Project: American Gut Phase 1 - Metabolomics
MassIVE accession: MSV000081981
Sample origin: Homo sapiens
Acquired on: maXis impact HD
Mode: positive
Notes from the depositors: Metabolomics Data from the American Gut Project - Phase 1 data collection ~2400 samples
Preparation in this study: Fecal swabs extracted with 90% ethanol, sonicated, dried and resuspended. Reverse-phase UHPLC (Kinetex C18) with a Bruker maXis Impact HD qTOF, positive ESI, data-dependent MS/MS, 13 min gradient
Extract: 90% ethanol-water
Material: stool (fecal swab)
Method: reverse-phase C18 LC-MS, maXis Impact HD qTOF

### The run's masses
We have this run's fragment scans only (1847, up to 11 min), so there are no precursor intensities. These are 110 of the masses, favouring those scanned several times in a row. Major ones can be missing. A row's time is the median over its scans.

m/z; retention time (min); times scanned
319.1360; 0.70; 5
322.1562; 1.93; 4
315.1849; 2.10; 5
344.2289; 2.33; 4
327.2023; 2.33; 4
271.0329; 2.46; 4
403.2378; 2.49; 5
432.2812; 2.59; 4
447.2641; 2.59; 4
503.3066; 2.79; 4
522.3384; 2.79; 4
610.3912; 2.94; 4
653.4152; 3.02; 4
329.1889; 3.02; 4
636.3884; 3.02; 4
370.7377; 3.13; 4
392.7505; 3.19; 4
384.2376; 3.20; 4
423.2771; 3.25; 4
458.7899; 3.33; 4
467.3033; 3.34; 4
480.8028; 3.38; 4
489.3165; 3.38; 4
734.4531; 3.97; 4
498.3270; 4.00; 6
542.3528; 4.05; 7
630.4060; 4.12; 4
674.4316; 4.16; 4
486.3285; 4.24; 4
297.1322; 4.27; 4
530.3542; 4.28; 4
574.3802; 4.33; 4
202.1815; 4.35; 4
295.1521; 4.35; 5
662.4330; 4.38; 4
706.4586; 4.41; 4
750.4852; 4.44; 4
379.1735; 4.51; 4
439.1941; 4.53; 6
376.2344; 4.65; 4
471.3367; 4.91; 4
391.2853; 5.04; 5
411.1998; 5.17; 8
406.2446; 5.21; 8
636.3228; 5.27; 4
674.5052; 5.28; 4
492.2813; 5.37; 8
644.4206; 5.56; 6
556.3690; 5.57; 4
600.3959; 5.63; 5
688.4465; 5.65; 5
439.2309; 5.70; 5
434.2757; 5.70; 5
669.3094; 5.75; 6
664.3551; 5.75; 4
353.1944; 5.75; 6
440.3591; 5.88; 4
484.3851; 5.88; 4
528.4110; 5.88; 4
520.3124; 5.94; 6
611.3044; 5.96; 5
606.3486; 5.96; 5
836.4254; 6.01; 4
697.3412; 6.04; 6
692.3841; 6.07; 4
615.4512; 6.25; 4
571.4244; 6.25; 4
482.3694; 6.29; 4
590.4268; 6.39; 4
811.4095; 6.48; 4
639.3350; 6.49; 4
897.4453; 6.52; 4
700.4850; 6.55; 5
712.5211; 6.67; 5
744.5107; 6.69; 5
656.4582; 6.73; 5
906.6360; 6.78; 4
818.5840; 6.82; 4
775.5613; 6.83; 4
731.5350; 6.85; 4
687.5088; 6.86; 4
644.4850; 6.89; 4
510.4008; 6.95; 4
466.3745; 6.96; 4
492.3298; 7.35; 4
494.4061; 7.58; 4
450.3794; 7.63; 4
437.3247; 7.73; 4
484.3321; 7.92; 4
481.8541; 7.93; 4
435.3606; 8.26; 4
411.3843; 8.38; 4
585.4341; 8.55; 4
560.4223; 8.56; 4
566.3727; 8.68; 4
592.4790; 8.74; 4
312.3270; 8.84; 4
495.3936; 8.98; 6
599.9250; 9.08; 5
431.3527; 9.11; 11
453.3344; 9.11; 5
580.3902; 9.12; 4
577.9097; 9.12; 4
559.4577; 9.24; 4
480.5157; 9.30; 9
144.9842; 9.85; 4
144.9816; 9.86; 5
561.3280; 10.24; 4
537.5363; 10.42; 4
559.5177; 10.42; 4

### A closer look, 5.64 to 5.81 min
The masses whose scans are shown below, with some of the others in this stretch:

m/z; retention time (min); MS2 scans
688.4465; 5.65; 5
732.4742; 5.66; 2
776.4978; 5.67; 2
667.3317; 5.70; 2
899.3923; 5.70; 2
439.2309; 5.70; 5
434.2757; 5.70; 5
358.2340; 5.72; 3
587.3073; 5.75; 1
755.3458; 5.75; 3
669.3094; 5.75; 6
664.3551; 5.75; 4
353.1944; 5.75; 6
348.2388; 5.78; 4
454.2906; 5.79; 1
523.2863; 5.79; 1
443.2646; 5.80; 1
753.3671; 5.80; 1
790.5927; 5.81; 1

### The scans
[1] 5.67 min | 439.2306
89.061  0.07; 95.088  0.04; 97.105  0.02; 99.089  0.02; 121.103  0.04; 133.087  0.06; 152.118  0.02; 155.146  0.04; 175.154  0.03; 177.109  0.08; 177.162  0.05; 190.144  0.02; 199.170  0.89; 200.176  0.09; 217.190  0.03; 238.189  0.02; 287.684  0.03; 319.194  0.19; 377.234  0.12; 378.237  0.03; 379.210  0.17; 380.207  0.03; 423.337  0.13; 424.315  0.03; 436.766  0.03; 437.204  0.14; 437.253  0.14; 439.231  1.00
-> Tentative composition C21H36NaO8+. A better scan would help confirm this. (p = 0.80).
Fragment ions:
  199.170 = C12H23O2+
  439.231 = C21H36NaO8+ precursor

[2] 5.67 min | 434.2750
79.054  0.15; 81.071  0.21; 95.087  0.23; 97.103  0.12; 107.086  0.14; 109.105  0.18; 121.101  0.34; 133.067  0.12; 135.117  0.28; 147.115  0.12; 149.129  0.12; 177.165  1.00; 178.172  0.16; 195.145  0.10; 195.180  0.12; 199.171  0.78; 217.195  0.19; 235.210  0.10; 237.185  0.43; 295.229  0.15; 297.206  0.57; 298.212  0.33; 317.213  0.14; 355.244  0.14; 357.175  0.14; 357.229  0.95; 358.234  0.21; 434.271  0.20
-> Likely formula C21H36O8 ([M+NH4]+, ion C21H40NO8+).

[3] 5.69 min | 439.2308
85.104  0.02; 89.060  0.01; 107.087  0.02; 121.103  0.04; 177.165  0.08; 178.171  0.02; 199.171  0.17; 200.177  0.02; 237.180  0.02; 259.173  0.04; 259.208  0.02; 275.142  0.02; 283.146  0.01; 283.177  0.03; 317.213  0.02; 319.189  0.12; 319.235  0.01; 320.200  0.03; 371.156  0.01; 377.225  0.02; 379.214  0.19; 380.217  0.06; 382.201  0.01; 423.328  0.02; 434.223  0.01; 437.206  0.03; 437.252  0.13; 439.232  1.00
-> Appears at about the same time as scan 2, and together they fit one molecule, C21H36O8, as [M+NH4]+ there and [M+Na]+ here. The ion is then C21H36NaO8+.

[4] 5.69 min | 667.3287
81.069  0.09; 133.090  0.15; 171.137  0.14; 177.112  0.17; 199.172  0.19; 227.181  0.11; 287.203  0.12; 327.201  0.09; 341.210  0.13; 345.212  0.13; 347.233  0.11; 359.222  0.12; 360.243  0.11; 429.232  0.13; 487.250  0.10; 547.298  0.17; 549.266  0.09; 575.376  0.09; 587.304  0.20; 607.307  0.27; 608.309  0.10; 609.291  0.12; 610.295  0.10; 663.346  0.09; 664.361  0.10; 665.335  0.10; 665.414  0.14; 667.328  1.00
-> Tentative composition C32H52NaO13+. A better scan would help confirm this. (p = 0.81).
Fragment ions:
  81.069 = C6H9+
  171.137 = C10H19O2+
  327.201 = C14H31O8+
  347.233 = C23H32NaO+
  359.222 = C22H31O4+
  429.232 = C18H37O11+
  607.307 = C30H48NaO11+ loss of C2H4O2
  667.328 = C32H52NaO13+ precursor

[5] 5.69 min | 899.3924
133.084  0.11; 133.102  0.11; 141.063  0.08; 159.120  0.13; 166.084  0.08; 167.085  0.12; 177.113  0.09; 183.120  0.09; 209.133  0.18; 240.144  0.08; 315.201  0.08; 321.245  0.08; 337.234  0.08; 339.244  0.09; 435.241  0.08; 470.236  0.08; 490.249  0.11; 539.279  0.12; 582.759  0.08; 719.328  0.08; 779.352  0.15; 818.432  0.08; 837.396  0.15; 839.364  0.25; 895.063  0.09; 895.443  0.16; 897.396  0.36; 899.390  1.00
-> Tentative composition C41H64NaO20+. A better scan would help confirm this.

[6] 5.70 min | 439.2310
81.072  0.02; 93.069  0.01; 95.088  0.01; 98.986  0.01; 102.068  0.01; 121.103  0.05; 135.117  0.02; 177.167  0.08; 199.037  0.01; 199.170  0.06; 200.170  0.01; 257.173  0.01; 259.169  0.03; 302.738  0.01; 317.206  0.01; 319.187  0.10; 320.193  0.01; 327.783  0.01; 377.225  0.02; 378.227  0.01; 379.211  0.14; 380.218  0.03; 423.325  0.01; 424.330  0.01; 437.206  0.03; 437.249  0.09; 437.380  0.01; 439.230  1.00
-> Appears at about the same time as scan 2, and together they fit one molecule, C21H36O8, as [M+NH4]+ there and [M+Na]+ here. That would make the ion C21H36NaO8+.

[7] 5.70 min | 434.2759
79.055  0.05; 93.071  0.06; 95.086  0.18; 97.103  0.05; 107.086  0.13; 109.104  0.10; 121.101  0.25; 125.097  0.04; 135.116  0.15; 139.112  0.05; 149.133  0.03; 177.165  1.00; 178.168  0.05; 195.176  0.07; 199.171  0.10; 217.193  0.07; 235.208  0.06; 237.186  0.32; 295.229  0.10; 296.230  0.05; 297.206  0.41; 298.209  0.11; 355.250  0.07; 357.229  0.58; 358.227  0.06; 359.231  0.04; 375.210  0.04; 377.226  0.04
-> Composition C21H40NO8+; not identified further. A better scan would help confirm this.

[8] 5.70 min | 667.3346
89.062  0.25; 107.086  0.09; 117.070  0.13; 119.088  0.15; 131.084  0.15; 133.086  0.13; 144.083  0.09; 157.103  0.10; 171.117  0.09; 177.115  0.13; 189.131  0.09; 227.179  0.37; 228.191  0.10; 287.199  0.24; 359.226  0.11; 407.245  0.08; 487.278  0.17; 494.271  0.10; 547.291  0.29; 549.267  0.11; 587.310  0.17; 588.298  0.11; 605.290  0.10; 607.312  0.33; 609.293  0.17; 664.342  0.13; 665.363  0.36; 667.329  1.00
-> Tentative composition C32H52NaO13+. A better scan would help confirm this.

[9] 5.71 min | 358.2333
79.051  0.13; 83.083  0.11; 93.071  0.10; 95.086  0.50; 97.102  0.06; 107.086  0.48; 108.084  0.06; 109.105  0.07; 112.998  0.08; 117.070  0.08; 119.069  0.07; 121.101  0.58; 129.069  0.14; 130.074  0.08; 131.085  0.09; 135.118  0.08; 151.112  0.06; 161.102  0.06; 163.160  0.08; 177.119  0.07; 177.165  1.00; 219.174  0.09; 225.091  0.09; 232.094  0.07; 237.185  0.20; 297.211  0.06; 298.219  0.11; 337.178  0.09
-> Tentative composition C21H32N3S+. A better scan would help confirm this.

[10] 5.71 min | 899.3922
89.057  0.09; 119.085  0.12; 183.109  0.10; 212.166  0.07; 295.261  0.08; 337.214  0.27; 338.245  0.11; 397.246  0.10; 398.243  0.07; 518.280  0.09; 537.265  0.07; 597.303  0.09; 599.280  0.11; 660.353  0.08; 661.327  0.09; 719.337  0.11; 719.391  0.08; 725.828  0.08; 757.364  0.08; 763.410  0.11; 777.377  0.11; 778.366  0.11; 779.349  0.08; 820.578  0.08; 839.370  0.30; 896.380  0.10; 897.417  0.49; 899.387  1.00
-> Tentative composition C41H64NaO20+. A better scan would help confirm this. (p = 0.76).
Fragment ions:
  119.085 = C9H11+
  338.245 = C20H34O4+•
  537.265 = C26H42NaO10+
  597.303 = C32H46NaO9+
  599.280 = C31H44NaO10+
  777.377 = C33H61O20+
  899.387 = C41H64NaO20+ precursor

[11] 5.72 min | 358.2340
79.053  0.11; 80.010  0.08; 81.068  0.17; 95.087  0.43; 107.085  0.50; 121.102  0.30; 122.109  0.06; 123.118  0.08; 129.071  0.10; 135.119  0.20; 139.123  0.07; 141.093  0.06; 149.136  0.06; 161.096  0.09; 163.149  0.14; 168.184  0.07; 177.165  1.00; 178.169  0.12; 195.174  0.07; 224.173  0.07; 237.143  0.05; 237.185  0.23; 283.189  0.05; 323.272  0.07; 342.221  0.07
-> Low-mass fragments fit 139.123 C8H15N2+, 121.102 C9H13+, 107.085 C8H11+.

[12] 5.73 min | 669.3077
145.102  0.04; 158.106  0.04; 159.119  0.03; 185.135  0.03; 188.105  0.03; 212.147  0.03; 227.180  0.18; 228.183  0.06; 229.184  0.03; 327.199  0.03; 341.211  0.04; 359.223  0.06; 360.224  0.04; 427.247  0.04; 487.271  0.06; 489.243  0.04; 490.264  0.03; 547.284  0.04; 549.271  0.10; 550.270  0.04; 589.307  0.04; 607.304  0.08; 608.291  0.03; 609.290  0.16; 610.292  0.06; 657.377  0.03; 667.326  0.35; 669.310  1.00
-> Tentative composition C31H50NaO14+. (p = 0.71).
Fragment ions:
  227.180 = C17H23+
  341.211 = C22H29O3+
  359.223 = C22H31O4+
  427.247 = C24H36NaO5+
  487.271 = C21H43O12+
  489.243 = C25H38NaO8+
  547.284 = C28H44NaO9+
  549.271 = C29H41O10+
  669.310 = C31H50NaO14+ precursor

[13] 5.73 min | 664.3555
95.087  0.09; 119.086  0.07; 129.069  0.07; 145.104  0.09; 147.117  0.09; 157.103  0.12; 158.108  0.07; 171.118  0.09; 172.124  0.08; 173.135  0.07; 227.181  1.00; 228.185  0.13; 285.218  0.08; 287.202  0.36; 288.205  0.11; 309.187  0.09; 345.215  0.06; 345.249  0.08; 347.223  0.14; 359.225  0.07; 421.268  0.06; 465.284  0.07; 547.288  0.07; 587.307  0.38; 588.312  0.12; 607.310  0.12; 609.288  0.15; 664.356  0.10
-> Tentative composition C31H54NO14+. Another ion of the same compound would help confirm this.

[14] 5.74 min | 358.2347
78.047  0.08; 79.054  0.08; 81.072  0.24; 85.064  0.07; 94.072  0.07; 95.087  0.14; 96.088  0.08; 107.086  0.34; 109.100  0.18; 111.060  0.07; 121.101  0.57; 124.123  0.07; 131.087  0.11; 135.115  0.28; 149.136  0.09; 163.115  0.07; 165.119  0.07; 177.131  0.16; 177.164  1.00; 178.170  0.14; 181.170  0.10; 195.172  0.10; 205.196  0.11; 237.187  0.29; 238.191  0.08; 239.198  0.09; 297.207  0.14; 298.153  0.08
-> Low-mass fragments fit 121.101 C9H13+, 109.100 C8H13+, 107.086 C8H11+, 79.054 C6H7+.

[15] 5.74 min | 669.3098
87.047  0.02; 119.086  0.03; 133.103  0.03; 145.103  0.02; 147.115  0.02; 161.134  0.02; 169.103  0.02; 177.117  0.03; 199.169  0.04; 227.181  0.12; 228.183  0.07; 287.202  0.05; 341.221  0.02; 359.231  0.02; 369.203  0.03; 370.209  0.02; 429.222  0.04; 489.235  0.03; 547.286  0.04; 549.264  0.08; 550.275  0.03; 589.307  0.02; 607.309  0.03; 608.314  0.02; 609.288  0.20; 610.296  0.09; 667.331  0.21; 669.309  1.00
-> Tentative composition C31H50NaO14+. (p = 0.71).
Fragment ions:
  119.086 = C9H11+
  199.169 = C12H23O2+
  369.203 = C21H30NaO4+
  370.209 = C21H31NaO4+•
  429.222 = C23H34NaO6+
  549.264 = C27H42NaO10+
  607.309 = C30H48NaO11+ loss of CH2O3
  609.288 = C29H46NaO12+ loss of C2H4O2
  669.309 = C31H50NaO14+ precursor

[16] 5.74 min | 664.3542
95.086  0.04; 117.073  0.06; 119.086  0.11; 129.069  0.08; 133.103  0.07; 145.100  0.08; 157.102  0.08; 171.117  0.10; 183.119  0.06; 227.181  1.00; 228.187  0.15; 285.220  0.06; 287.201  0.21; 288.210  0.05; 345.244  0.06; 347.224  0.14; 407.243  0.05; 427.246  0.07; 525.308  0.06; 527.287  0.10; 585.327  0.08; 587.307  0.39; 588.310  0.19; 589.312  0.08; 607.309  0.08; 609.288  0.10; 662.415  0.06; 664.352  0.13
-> Tentative composition C31H54NO14+. Another ion of the same compound would help confirm this.

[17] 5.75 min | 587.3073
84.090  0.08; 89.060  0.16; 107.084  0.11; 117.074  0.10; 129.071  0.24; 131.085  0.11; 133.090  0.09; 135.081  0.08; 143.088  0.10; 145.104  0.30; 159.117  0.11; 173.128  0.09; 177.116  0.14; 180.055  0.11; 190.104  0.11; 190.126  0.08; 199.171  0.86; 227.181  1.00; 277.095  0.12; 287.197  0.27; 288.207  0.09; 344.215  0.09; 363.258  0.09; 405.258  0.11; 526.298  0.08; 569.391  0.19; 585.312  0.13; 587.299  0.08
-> Tentative composition C29H47O12+. A better scan would help confirm this.

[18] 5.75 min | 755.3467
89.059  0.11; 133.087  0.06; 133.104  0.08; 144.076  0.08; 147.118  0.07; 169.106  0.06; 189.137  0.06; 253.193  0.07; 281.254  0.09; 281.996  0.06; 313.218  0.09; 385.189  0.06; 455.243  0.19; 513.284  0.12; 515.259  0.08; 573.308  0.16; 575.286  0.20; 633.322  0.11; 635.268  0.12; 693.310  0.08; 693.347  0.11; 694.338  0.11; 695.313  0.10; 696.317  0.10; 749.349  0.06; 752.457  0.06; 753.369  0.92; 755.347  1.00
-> Tentative composition C35H56NaO16+. Another ion of the same compound would help confirm this.

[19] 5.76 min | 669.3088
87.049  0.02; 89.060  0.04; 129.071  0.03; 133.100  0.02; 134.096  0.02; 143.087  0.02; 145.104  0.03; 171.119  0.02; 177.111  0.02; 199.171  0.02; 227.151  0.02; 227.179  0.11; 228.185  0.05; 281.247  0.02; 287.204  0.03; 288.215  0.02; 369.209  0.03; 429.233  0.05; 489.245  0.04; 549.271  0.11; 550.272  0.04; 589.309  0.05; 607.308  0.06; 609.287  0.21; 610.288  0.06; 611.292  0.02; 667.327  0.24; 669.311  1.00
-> Tentative composition C31H50NaO14+. (p = 0.71).
Fragment ions:
  89.060 = C4H9O2+
  227.179 = C17H23+
  281.247 = C18H33O2+
  369.209 = C16H33O9+
  429.233 = C18H37O11+
  489.245 = C25H38NaO8+
  549.271 = C29H41O10+
  607.308 = C30H48NaO11+ loss of CH2O3
  609.287 = C29H46NaO12+ loss of C2H4O2
  669.311 = C31H50NaO14+ precursor

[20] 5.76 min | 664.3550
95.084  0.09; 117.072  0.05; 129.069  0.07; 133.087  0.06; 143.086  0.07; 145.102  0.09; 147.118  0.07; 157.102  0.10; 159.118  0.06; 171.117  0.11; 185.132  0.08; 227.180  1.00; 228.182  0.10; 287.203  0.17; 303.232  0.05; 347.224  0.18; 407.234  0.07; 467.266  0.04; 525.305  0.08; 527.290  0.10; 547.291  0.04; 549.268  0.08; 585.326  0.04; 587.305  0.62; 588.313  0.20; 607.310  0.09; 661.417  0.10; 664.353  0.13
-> Tentative composition C31H54NO14+. Another ion of the same compound would help confirm this. (p = 0.81).
Fragment ions:
  129.069 = C10H9+
  143.086 = C11H11+
  145.102 = C11H13+
  171.117 = C13H15+
  185.132 = C14H17+
  227.180 = C17H23+
  303.232 = C20H31O2+
  347.224 = C24H29NO+•
  525.305 = C28H45O9+
  547.291 = C30H43O9+
  549.268 = C29H41O10+
  585.326 = C30H49O11+ loss of CH5NO3
  587.305 = C29H47O12+ loss of C2H7NO2
  588.313 = C29H48O12+•
  664.353 = C31H54NO14+ precursor

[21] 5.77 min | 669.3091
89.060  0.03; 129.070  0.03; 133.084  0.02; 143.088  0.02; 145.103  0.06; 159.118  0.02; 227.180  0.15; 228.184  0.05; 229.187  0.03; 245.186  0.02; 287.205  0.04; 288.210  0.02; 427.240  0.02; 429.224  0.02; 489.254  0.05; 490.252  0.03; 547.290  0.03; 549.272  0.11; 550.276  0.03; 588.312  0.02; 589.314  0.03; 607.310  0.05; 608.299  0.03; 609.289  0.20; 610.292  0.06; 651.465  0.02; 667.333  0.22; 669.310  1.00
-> Tentative composition C31H50NaO14+. (p = 0.71).
Fragment ions:
  89.060 = C4H9O2+
  129.070 = C10H9+
  227.180 = C17H23+
  245.186 = C15H26NaO+
  429.224 = C23H34NaO6+
  489.254 = C20H41O13+
  490.252 = C25H39NaO8+•
  607.310 = C30H48NaO11+ loss of CH2O3
  669.310 = C31H50NaO14+ precursor

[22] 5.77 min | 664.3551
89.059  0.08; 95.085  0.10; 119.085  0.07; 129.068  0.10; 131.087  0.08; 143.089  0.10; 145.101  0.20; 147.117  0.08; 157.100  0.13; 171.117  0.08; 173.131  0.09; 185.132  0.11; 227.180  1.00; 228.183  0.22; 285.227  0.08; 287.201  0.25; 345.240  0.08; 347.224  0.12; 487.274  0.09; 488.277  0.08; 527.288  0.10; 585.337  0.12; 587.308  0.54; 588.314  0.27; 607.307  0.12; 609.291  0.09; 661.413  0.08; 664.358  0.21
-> Tentative composition C31H54NO14+. Another ion of the same compound would help confirm this. (p = 0.77).
Fragment ions:
  89.059 = C4H9O2+
  95.085 = C7H11+
  119.085 = C9H11+
  145.101 = C11H13+
  147.117 = C11H15+
  157.100 = C12H13+
  171.117 = C13H15+
  173.131 = C13H17+
  185.132 = C14H17+
  227.180 = C17H23+
  287.201 = C19H27O2+
  345.240 = C22H33O3+
  347.224 = C24H29NO+•
  487.274 = C21H43O12+
  587.308 = C29H47O12+ loss of C2H7NO2
  664.358 = C31H54NO14+ precursor

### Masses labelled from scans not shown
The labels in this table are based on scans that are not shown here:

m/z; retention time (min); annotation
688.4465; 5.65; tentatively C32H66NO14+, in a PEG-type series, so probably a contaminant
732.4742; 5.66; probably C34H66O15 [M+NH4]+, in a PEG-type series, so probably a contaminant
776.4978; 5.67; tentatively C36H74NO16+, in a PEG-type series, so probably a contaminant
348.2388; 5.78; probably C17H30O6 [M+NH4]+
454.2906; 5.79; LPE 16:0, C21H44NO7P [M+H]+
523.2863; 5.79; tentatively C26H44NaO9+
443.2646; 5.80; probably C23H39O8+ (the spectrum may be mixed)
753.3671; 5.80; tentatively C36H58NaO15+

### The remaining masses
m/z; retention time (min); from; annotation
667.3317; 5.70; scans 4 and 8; tentatively C32H52NaO13+
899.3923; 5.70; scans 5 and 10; tentatively C41H64NaO20+
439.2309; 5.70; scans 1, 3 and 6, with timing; probably [M+Na]+ of the molecule that gives 434.2757 (C21H36O8)
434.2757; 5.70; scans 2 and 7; probably C21H36O8 [M+NH4]+
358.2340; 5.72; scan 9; tentatively C21H32N3S+
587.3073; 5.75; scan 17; tentatively C29H47O12+
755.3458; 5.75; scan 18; tentatively C35H56NaO16+
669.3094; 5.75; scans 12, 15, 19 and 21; tentatively C31H50NaO14+
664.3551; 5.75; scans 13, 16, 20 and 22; tentatively C31H54NO14+
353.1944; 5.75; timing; probably [M+Na]+ of the molecule that gives 348.2388 (C17H30O6)
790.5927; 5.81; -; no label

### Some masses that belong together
- At 5.70 min, 2 masses probably come from one molecule, C21H36O8: 434.2757 [M+NH4]+ and 439.2309 [M+Na]+.
- At 5.78 min, 2 masses probably come from one molecule, C17H30O6: 348.2388 [M+NH4]+ and 353.1944 [M+Na]+.